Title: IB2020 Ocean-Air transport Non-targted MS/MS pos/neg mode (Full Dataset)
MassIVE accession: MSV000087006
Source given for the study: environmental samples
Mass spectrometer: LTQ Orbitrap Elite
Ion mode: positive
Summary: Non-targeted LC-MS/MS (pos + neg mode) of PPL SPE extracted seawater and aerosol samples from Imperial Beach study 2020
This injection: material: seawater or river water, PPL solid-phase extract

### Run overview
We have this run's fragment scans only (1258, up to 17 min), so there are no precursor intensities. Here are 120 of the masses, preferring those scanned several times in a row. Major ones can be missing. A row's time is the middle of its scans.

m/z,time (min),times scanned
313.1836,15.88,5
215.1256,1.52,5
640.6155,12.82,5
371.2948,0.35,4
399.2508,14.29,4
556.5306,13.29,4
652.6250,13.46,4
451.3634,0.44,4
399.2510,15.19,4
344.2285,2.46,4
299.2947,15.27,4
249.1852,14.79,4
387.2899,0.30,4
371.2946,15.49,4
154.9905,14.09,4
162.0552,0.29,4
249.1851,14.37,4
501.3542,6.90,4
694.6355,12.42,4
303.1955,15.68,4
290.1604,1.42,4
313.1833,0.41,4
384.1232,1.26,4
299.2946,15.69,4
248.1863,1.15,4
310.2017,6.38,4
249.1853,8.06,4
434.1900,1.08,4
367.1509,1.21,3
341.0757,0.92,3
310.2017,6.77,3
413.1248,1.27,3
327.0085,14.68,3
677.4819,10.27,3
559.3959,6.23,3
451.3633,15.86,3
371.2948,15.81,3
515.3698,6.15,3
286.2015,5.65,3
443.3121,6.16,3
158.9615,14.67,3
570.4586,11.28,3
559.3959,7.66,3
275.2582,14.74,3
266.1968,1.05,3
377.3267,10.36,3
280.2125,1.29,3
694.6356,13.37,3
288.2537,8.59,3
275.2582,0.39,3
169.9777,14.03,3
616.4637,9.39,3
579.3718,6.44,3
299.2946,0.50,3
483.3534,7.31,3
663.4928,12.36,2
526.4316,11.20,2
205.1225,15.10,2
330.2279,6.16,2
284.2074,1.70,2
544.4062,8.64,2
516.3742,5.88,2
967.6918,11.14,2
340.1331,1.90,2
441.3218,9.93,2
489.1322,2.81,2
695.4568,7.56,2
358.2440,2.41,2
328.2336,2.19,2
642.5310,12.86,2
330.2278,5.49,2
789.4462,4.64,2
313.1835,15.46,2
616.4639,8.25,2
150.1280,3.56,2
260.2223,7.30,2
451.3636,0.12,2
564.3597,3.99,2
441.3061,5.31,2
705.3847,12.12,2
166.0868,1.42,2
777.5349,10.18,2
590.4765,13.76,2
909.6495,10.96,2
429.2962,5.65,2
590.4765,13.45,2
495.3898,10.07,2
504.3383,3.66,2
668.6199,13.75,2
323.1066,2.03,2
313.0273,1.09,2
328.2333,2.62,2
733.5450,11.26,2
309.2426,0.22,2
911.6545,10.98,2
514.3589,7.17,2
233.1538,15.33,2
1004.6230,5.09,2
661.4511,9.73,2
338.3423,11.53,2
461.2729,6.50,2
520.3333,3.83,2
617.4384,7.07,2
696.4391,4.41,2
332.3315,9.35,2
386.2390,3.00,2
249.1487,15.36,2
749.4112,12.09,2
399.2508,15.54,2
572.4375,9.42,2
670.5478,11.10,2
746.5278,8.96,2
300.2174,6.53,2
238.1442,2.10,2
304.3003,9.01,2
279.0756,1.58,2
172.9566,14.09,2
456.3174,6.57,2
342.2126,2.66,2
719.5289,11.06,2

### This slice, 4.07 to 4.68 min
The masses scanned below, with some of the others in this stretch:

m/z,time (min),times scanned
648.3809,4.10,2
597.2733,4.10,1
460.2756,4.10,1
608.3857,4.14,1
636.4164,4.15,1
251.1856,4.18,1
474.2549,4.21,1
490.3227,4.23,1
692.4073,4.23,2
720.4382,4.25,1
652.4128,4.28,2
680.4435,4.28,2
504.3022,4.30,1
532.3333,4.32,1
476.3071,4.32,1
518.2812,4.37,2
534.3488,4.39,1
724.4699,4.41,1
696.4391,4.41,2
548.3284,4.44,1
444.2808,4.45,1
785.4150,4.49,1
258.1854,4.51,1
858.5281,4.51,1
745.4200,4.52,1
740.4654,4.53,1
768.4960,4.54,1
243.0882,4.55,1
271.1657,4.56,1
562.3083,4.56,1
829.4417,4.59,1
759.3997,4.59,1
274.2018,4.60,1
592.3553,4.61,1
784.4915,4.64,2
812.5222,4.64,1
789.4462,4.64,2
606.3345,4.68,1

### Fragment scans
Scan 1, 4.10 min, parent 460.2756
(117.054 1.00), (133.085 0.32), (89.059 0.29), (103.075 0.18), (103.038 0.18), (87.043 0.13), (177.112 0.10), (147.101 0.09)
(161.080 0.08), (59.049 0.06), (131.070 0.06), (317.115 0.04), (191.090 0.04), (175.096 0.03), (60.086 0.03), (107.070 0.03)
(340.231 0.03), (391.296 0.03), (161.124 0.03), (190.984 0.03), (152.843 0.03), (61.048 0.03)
Likely COC(=O)COCCOCCOCCOCCOCCOCCOCCOCCO (C19H38O11, [M+NH4]+). (p = 0.71).
Chance of each structure for C19H38O11 [M+NH4]+:
COC(=O)COCCOCCOCCOCCOCCOCCOCCOCCO, p=0.71
O=C(O)CCOCCOCCOCCOCCOCCOCCOCCOCCO, p=0.05
other, p=0.24
Fragment ions:
59.049 C3H7O+
87.043 C4H7O2+
89.059 C4H9O2+ (piece *CCOCCO)
103.038 C4H7O3+
103.075 C5H11O2+
117.054 C5H9O3+
131.070 C6H11O3+
133.085 C6H13O3+ (piece *CCOCCOCCO)
147.101 C7H15O3+
161.080 C7H13O4+
177.112 C8H17O4+ (piece *CCOCCOCCOCCO)

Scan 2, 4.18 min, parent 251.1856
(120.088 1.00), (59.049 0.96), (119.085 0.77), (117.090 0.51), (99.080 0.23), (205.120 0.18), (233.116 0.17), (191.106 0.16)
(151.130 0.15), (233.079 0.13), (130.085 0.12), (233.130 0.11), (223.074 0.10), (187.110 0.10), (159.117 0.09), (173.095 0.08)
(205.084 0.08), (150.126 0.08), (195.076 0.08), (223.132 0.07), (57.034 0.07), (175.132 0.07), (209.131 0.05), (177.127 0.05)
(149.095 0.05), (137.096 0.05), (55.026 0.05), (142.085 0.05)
Small ions: 117.090 C6H13O2+, 59.049 C3H7O+. No confident formula. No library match.

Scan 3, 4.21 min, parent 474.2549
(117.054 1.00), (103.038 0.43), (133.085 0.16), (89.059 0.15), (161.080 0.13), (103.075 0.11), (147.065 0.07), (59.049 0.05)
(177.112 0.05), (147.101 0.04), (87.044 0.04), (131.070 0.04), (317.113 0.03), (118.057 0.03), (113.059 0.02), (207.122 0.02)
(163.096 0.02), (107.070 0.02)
Likely COC(=O)COCCOCCOCCOCCOCCOCCOCCOCC(=O)O (C19H36O12, [M+NH4]+). (p = 0.72).
Chance of each structure for C19H36O12 [M+NH4]+:
COC(=O)COCCOCCOCCOCCOCCOCCOCCOCC(=O)O, p=0.72
other, p=0.28
Fragment ions:
59.049 C3H7O+
89.059 C4H9O2+
103.038 C4H7O3+
103.075 C5H11O2+
117.054 C5H9O3+ (piece *CCOCC(=O)OC)
133.085 C6H13O3+
147.065 C6H11O4+
161.080 C7H13O4+ (piece *CCOCCOCC(=O)OC)
177.112 C8H17O4+

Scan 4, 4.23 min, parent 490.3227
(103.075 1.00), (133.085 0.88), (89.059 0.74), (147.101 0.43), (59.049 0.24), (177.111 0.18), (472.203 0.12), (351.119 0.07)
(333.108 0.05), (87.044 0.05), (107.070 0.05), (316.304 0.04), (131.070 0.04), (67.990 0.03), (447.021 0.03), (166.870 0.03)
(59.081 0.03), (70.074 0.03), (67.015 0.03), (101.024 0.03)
Likely COCCOCCOCCOCCOCCOCCOCCOCCOCCOCCO (C21H44O11, [M+NH4]+). (p = 0.74).
Chance of each structure for C21H44O11 [M+NH4]+:
COCCOCCOCCOCCOCCOCCOCCOCCOCCOCCO, p=0.74
other, p=0.26
Fragment ions:
59.049 C3H7O+
87.044 C4H7O2+
89.059 C4H9O2+
103.075 C5H11O2+ (piece *CCOCCOC)
107.070 C4H11O3+ (piece *OCCOCCO)
133.085 C6H13O3+
147.101 C7H15O3+ (piece *CCOCCOCCOC)
177.111 C8H17O4+

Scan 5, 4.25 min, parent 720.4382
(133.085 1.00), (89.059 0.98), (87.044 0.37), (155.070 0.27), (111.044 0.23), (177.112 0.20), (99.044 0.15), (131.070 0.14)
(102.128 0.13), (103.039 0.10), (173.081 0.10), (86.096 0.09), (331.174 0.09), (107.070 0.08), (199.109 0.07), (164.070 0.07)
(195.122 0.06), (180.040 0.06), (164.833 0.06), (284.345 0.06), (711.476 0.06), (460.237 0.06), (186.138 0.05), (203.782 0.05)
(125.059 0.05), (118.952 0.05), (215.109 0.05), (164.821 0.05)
Small ions: 155.070 C8H11O3+, 133.085 C6H13O3+, 131.070 C6H11O3+, 125.059 C7H9O2+, 111.044 C6H7O2+, 107.070 C4H11O3+, 103.039 C4H7O3+, 102.128 C6H16N+, 99.044 C5H7O2+, 89.059 C4H9O2+, 87.044 C4H7O2+, 86.096 C5H12N+. Possible markers: 133.085 (polyethylene glycol unit), 89.059 (polyethylene glycol unit). No confident formula. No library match.

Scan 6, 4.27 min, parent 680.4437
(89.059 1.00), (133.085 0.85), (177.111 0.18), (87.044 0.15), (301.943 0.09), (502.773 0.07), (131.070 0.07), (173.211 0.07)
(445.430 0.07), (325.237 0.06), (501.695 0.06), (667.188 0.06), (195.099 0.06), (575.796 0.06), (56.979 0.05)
Tentatively OCCOCCOCCOCCOCCOCCOCCCCOCCOCCOCCOCCOCCOCCOCCO or a related isomer (C30H62O15, [M+NH4]+). (p = 0.52).
Fragment ions:
87.044 C4H7O2+
89.059 C4H9O2+
131.070 C6H11O3+
133.085 C6H13O3+
177.111 C8H17O4+
325.237 C19H33O4+

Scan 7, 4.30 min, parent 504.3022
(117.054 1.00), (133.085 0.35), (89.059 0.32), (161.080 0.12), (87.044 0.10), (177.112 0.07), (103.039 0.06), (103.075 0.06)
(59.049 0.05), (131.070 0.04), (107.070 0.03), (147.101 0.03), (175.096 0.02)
Likely COC(=O)COCCOCCOCCOCCOCCOCCOCCOCCOCCO (C21H42O12, [M+NH4]+). (p = 0.79).
Chance of each structure for C21H42O12 [M+NH4]+:
COC(=O)COCCOCCOCCOCCOCCOCCOCCOCCOCCO, p=0.79
other, p=0.21
Fragment ions:
59.049 C3H7O+
87.044 C4H7O2+
89.059 C4H9O2+ (piece *CCOCCO)
103.039 C4H7O3+
103.075 C5H11O2+
117.054 C5H9O3+
131.070 C6H11O3+
133.085 C6H13O3+ (piece *CCOCCOCCO)
161.080 C7H13O4+
177.112 C8H17O4+ (piece *CCOCCOCCOCCO)

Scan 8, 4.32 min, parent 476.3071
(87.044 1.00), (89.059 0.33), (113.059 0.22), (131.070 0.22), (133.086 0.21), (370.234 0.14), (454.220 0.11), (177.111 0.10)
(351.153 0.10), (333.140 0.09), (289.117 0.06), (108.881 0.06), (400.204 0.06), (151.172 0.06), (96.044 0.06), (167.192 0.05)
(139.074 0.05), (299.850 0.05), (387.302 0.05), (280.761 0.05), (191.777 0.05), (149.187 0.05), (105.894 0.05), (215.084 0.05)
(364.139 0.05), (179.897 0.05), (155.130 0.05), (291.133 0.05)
Likely decaethylene glycol, OCCOCCOCCOCCOCCOCCOCCOCCOCCOCCO (C20H42O11, [M+NH4]+). (p = 0.82).
Chance of each structure for C20H42O11 [M+NH4]+:
decaethylene glycol, OCCOCCOCCOCCOCCOCCOCCOCCOCCOCCO, p=0.82
other, p=0.18
Fragment ions:
87.044 C4H7O2+
89.059 C4H9O2+ (piece *CCOCCO)
113.059 C6H9O2+
131.070 C6H11O3+
133.086 C6H13O3+ (piece *CCOCCOCCO)
177.111 C8H17O4+ (piece *CCOCCOCCOCCO)

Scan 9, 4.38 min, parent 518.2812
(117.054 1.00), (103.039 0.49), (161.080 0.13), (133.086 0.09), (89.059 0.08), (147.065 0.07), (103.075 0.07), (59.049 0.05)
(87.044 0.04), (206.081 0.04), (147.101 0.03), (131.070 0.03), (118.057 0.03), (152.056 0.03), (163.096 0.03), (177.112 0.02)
[M+NH4]+ of C21H40O13; best candidate, uncertain: COC(=O)COCCOCCOCCOCCOCCOCCOCCOCCOCC(=O)O. (p = 0.67).
Chance of each structure for C21H40O13 [M+NH4]+:
COC(=O)COCCOCCOCCOCCOCCOCCOCCOCCOCC(=O)O, p=0.67
other, p=0.33
Fragment ions:
59.049 C3H7O+
87.044 C4H7O2+
89.059 C4H9O2+
103.039 C4H7O3+
103.075 C5H11O2+
117.054 C5H9O3+
133.086 C6H13O3+
147.065 C6H11O4+
161.080 C7H13O4+

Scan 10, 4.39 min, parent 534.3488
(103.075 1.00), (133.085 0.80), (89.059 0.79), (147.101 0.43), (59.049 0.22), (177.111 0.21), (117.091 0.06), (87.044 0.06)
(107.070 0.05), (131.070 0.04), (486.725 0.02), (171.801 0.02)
Likely COCCOCCOCCOCCOCCOCCOCCOCCOCCOCCOCCO (C23H48O12, [M+NH4]+). (p = 0.72).
Chance of each structure for C23H48O12 [M+NH4]+:
COCCOCCOCCOCCOCCOCCOCCOCCOCCOCCOCCO, p=0.72
other, p=0.28
Fragment ions:
59.049 C3H7O+
87.044 C4H7O2+
89.059 C4H9O2+
103.075 C5H11O2+ (piece *CCOCCOC)
107.070 C4H11O3+ (piece *OCCOCCO)
117.091 C6H13O2+
133.085 C6H13O3+
147.101 C7H15O3+ (piece *CCOCCOCCOC)
177.111 C8H17O4+

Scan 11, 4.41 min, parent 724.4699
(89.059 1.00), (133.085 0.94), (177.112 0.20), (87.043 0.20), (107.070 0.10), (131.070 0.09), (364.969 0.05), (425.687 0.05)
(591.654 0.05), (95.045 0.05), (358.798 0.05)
Best ion formula, uncertain: C32H70NO16+. (p = 0.59).
Chance of each structure for C32H66O16 [M+NH4]+:
OCCOCCOCCOCCOCCOCCOCCOCCCCOCCOCCOCCOCCOCCOCCOCCO (in silico), p=0.11
CCOCCOCCOCCOCCOCCOCCOCCOCCOCCOCCOCCOCCOCCOCCOCCO, p=0.04
other, p=0.85
Fragment ions:
87.043 C4H7O2+
89.059 C4H9O2+
107.070 C4H11O3+
131.070 C6H11O3+
133.085 C6H13O3+
177.112 C8H17O4+

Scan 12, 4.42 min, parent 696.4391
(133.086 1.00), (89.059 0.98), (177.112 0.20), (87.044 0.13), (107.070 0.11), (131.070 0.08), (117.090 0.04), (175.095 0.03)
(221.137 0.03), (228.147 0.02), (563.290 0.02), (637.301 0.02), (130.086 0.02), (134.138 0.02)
Likely HO-PEG15-OH, OCCOCCOCCOCCOCCOCCOCCOCCOCCOCCOCCOCCOCCOCCOCCO (C30H62O16, [M+NH4]+). (p = 0.88).
Chance of each structure for C30H62O16 [M+NH4]+:
HO-PEG15-OH, OCCOCCOCCOCCOCCOCCOCCOCCOCCOCCOCCOCCOCCOCCOCCO, p=0.88
other, p=0.12
Fragment ions:
87.044 C4H7O2+
89.059 C4H9O2+ (piece *CCOCCO)
107.070 C4H11O3+ (piece *OCCOCCO)
117.090 C6H13O2+
131.070 C6H11O3+
133.086 C6H13O3+ (piece *CCOCCOCCO)
177.112 C8H17O4+ (piece *CCOCCOCCOCCO)

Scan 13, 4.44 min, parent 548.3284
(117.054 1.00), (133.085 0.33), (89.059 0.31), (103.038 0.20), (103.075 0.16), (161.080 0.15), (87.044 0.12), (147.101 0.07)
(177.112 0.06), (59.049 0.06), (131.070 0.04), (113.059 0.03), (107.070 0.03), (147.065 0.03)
Likely COC(=O)COCCOCCOCCOCCOCCOCCOCCOCCOCCOCCO (C23H46O13, [M+NH4]+). (p = 0.71).
Chance of each structure for C23H46O13 [M+NH4]+:
COC(=O)COCCOCCOCCOCCOCCOCCOCCOCCOCCOCCO, p=0.71
O=C(O)CCOCCOCCOCCOCCOCCOCCOCCOCCOCCOCCO, p=0.04
other, p=0.25
Fragment ions:
59.049 C3H7O+
87.044 C4H7O2+
89.059 C4H9O2+ (piece *CCOCCO)
103.038 C4H7O3+
103.075 C5H11O2+
117.054 C5H9O3+
133.085 C6H13O3+ (piece *CCOCCOCCO)
147.101 C7H15O3+
161.080 C7H13O4+
177.112 C8H17O4+ (piece *CCOCCOCCOCCO)

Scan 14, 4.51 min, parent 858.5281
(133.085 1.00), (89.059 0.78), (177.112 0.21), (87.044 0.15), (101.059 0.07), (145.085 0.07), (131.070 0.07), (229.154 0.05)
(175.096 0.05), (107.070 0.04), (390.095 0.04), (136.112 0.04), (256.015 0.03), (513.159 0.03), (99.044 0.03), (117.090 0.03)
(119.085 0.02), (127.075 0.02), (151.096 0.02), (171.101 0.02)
Best ion formula, uncertain: C37H80NO20+. (p = 0.69).
Fragment ions:
87.044 C4H7O2+
89.059 C4H9O2+
101.059 C5H9O2+
107.070 C4H11O3+
131.070 C6H11O3+
133.085 C6H13O3+
145.085 C7H13O3+
175.096 C8H15O4+
177.112 C8H17O4+

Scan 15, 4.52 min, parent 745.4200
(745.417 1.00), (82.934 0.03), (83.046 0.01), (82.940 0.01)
Best ion formula, uncertain: C32H66NaO17+. Another ion of the same compound would help confirm this.

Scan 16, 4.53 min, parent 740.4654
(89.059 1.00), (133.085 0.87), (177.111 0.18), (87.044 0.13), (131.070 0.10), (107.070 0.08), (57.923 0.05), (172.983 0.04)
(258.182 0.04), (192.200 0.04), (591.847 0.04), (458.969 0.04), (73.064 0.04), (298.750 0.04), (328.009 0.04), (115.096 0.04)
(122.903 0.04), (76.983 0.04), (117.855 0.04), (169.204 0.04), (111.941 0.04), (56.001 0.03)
Likely HO-PEG16-OH, OCCOCCOCCOCCOCCOCCOCCOCCOCCOCCOCCOCCOCCOCCOCCOCCO (C32H66O17, [M+NH4]+). (p = 0.82).
Chance of each structure for C32H66O17 [M+NH4]+:
HO-PEG16-OH, OCCOCCOCCOCCOCCOCCOCCOCCOCCOCCOCCOCCOCCOCCOCCOCCO, p=0.82
other, p=0.18
Fragment ions:
73.064 C4H9O+
87.044 C4H7O2+
89.059 C4H9O2+ (piece *CCOCCO)
107.070 C4H11O3+ (piece *OCCOCCO)
131.070 C6H11O3+
133.085 C6H13O3+ (piece *CCOCCOCCO)
177.111 C8H17O4+ (piece *CCOCCOCCOCCO)

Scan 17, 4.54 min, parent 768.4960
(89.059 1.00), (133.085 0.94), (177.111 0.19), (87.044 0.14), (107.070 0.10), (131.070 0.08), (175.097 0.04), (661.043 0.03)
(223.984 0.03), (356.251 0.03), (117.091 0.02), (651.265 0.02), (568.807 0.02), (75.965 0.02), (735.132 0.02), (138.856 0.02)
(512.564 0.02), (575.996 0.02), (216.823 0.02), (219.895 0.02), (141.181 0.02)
C34H74NO17+; most likely C34H70O17 as [M+NH4]+. No structure assigned. (p = 0.89).
Chance of each structure for C34H70O17 [M+NH4]+:
CCC(CO)(COCCOCCOCCOCCOCCOCCOCCO)COCCOCCOCCOCCOCCOCCOCCO (in silico), p=0.07
CCC(COCCOCCOCCOCCO)(COCCOCCOCCOCCOCCO)COCCOCCOCCOCCOCCO (in silico), p=0.04
other, p=0.89
Fragment ions:
87.044 C4H7O2+
89.059 C4H9O2+
107.070 C4H11O3+
131.070 C6H11O3+
133.085 C6H13O3+
175.097 C8H15O4+
177.111 C8H17O4+

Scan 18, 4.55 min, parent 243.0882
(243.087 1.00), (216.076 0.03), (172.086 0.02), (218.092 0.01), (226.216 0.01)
[M+H]+ of C12H10N4O2; best candidate, uncertain: lumichrome, Cc1cc2nc3[nH]c(=O)[nH]c(=O)c3nc2cc1C. (p = 0.60).
Chance of each structure for C12H10N4O2 [M+H]+:
lumichrome, Cc1cc2nc3[nH]c(=O)[nH]c(=O)c3nc2cc1C, p=0.60
Cc1cc(C)c2nc3c(=O)[nH][nH]c(=O)c3nc2c1, p=0.07
9,10-dimethylbenzo[g]pteridine-2,4-dione, Cc1cccc2nc3c(=O)[nH]c(=O)nc-3n(C)c12, p=0.07
other, p=0.26
Fragment ions:
172.086 C10H10N3+ (loss of C2HNO2)
216.076 C11H10N3O2+ (loss of HCN)
243.087 C12H11N4O2+ precursor

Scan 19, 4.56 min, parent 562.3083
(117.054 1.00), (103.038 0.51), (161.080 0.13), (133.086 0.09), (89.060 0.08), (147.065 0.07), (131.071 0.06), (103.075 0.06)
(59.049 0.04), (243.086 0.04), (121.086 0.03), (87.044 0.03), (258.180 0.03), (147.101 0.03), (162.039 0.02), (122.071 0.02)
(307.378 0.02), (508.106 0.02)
[M+NH4]+ of C23H44O14; best candidate, uncertain: COC(=O)COCCOCCOCCOCCOCCOCCOCCOCCOCCOCC(=O)O. (p = 0.63).
Chance of each structure for C23H44O14 [M+NH4]+:
COC(=O)COCCOCCOCCOCCOCCOCCOCCOCCOCCOCC(=O)O, p=0.63
other, p=0.37
Fragment ions:
59.049 C3H7O+
89.060 C4H9O2+
103.038 C4H7O3+
103.075 C5H11O2+
117.054 C5H9O3+
131.071 C6H11O3+
133.086 C6H13O3+
147.065 C6H11O4+
161.080 C7H13O4+

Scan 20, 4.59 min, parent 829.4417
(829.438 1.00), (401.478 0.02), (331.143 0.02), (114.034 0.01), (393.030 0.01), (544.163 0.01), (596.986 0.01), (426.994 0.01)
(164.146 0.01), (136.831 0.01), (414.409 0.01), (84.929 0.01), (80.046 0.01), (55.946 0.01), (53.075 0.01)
Best ion formula, uncertain: C36H70NaO19+. This scan alone may not settle the call.

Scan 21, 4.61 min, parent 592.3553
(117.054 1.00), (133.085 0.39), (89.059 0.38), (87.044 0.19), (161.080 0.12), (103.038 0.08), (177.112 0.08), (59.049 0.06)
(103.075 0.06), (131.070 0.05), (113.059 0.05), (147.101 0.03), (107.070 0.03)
Likely COC(=O)COCCOCCOCCOCCOCCOCCOCCOCCOCCOCCOCCO (C25H50O14, [M+NH4]+). (p = 0.73). Likely class: Carboxylic acids and derivatives.
Chance of each structure for C25H50O14 [M+NH4]+:
COC(=O)COCCOCCOCCOCCOCCOCCOCCOCCOCCOCCOCCO, p=0.73
other, p=0.27
Fragment ions:
59.049 C3H7O+
87.044 C4H7O2+
89.059 C4H9O2+ (piece *CCOCCO)
103.038 C4H7O3+
103.075 C5H11O2+
113.059 C6H9O2+
117.054 C5H9O3+
131.070 C6H11O3+
133.085 C6H13O3+ (piece *CCOCCOCCO)
161.080 C7H13O4+
177.112 C8H17O4+ (piece *CCOCCOCCOCCO)

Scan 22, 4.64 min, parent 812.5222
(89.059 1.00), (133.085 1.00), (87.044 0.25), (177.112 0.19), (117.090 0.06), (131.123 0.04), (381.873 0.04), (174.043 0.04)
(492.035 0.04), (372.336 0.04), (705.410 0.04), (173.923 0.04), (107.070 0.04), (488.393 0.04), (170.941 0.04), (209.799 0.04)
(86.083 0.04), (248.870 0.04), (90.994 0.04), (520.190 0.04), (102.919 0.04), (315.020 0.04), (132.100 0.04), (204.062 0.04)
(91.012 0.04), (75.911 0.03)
C36H78NO18+; most likely C36H74O18 as [M+NH4]+. No structure assigned. (p = 0.86). Likely class: Organooxygen compounds.
Fragment ions:
87.044 C4H7O2+
89.059 C4H9O2+
107.070 C4H11O3+
117.090 C6H13O2+
133.085 C6H13O3+
177.112 C8H17O4+

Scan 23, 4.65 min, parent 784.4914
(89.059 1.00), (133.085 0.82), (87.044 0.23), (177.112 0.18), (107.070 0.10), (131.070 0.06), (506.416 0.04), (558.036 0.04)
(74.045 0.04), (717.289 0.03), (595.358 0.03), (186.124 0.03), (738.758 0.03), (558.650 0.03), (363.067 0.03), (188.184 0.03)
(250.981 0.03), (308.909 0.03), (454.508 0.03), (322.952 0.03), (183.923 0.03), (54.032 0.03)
Likely HO-PEG17-OH, OCCOCCOCCOCCOCCOCCOCCOCCOCCOCCOCCOCCOCCOCCOCCOCCOCCO (C34H70O18, [M+NH4]+). (p = 0.86). Likely class: Organooxygen compounds.
Chance of each structure for C34H70O18 [M+NH4]+:
HO-PEG17-OH, OCCOCCOCCOCCOCCOCCOCCOCCOCCOCCOCCOCCOCCOCCOCCOCCOCCO, p=0.86
other, p=0.14
Fragment ions:
87.044 C4H7O2+
89.059 C4H9O2+ (piece *CCOCCO)
107.070 C4H11O3+ (piece *OCCOCCO)
131.070 C6H11O3+
133.085 C6H13O3+ (piece *CCOCCOCCO)
177.112 C8H17O4+ (piece *CCOCCOCCOCCO)

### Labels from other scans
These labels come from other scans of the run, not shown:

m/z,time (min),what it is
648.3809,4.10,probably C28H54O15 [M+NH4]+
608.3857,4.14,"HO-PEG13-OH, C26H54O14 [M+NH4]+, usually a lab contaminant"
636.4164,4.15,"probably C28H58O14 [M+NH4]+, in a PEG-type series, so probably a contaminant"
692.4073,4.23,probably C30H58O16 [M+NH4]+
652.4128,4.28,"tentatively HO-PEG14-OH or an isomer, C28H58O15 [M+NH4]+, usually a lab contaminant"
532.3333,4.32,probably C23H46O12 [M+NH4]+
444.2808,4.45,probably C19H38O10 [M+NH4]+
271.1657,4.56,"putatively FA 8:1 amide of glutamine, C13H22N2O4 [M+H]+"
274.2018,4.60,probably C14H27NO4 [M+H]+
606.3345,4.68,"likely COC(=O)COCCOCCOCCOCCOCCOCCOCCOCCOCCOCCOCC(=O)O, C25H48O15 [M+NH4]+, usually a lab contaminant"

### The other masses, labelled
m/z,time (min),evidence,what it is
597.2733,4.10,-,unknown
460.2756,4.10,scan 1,"likely COC(=O)COCCOCCOCCOCCOCCOCCOCCOCCO, C19H38O11 [M+NH4]+, usually a lab contaminant"
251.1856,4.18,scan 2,unknown
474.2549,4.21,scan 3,"likely COC(=O)COCCOCCOCCOCCOCCOCCOCCOCC(=O)O, C19H36O12 [M+NH4]+, usually a lab contaminant"
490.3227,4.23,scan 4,"likely COCCOCCOCCOCCOCCOCCOCCOCCOCCOCCO, C21H44O11 [M+NH4]+, usually a lab contaminant"
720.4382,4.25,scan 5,unknown
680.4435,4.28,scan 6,"tentatively OCCOCCOCCOCCOCCOCCOCCCCOCCOCCOCCOCCOCCOCCOCCO or an isomer, C30H62O15 [M+NH4]+, usually a lab contaminant"
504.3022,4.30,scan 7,"likely COC(=O)COCCOCCOCCOCCOCCOCCOCCOCCOCCO, C21H42O12 [M+NH4]+, usually a lab contaminant"
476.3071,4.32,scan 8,"likely decaethylene glycol, C20H42O11 [M+NH4]+, usually a lab contaminant"
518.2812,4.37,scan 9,"tentatively COC(=O)COCCOCCOCCOCCOCCOCCOCCOCCOCC(=O)O, C21H40O13 [M+NH4]+, usually a lab contaminant"
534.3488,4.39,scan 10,"likely COCCOCCOCCOCCOCCOCCOCCOCCOCCOCCOCCO, C23H48O12 [M+NH4]+, usually a lab contaminant"
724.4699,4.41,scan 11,"tentatively C32H70NO16+, in a PEG-type series, so probably a contaminant"
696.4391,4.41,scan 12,"likely HO-PEG15-OH, C30H62O16 [M+NH4]+, usually a lab contaminant"
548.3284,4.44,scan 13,"likely COC(=O)COCCOCCOCCOCCOCCOCCOCCOCCOCCOCCO, C23H46O13 [M+NH4]+, usually a lab contaminant"
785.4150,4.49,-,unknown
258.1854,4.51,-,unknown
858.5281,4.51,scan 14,tentatively C37H80NO20+
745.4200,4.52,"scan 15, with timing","probably [M+Na]+ of the molecule that gives 740.4654 (likely HO-PEG16-OH), usually a lab contaminant"
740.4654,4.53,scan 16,"likely HO-PEG16-OH, C32H66O17 [M+NH4]+, usually a lab contaminant"
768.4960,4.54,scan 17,"probably C34H70O17 [M+NH4]+, in a PEG-type series, so probably a contaminant"
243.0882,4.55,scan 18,"tentatively lumichrome, C12H10N4O2 [M+H]+"
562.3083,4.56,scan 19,"tentatively COC(=O)COCCOCCOCCOCCOCCOCCOCCOCCOCCOCC(=O)O, C23H44O14 [M+NH4]+, usually a lab contaminant"
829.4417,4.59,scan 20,tentatively C36H70NaO19+
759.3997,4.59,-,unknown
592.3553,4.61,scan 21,"likely COC(=O)COCCOCCOCCOCCOCCOCCOCCOCCOCCOCCOCCO, C25H50O14 [M+NH4]+, usually a lab contaminant"
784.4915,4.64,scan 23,"likely HO-PEG17-OH, C34H70O18 [M+NH4]+, usually a lab contaminant"
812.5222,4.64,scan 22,"probably C36H74O18 [M+NH4]+, in a PEG-type series, so probably a contaminant"
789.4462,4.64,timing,"probably [M+Na]+ of the molecule that gives 784.4915 (likely HO-PEG17-OH), usually a lab contaminant"

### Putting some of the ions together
- At 4.53 min, 2 masses probably come from one molecule, likely HO-PEG16-OH (C32H66O17), usually a lab contaminant: 740.4654 [M+NH4]+ and 745.4200 [M+Na]+.
- At 4.64 min, 2 masses probably come from one molecule, likely HO-PEG17-OH (C34H70O18), usually a lab contaminant: 784.4915 [M+NH4]+ and 789.4462 [M+Na]+.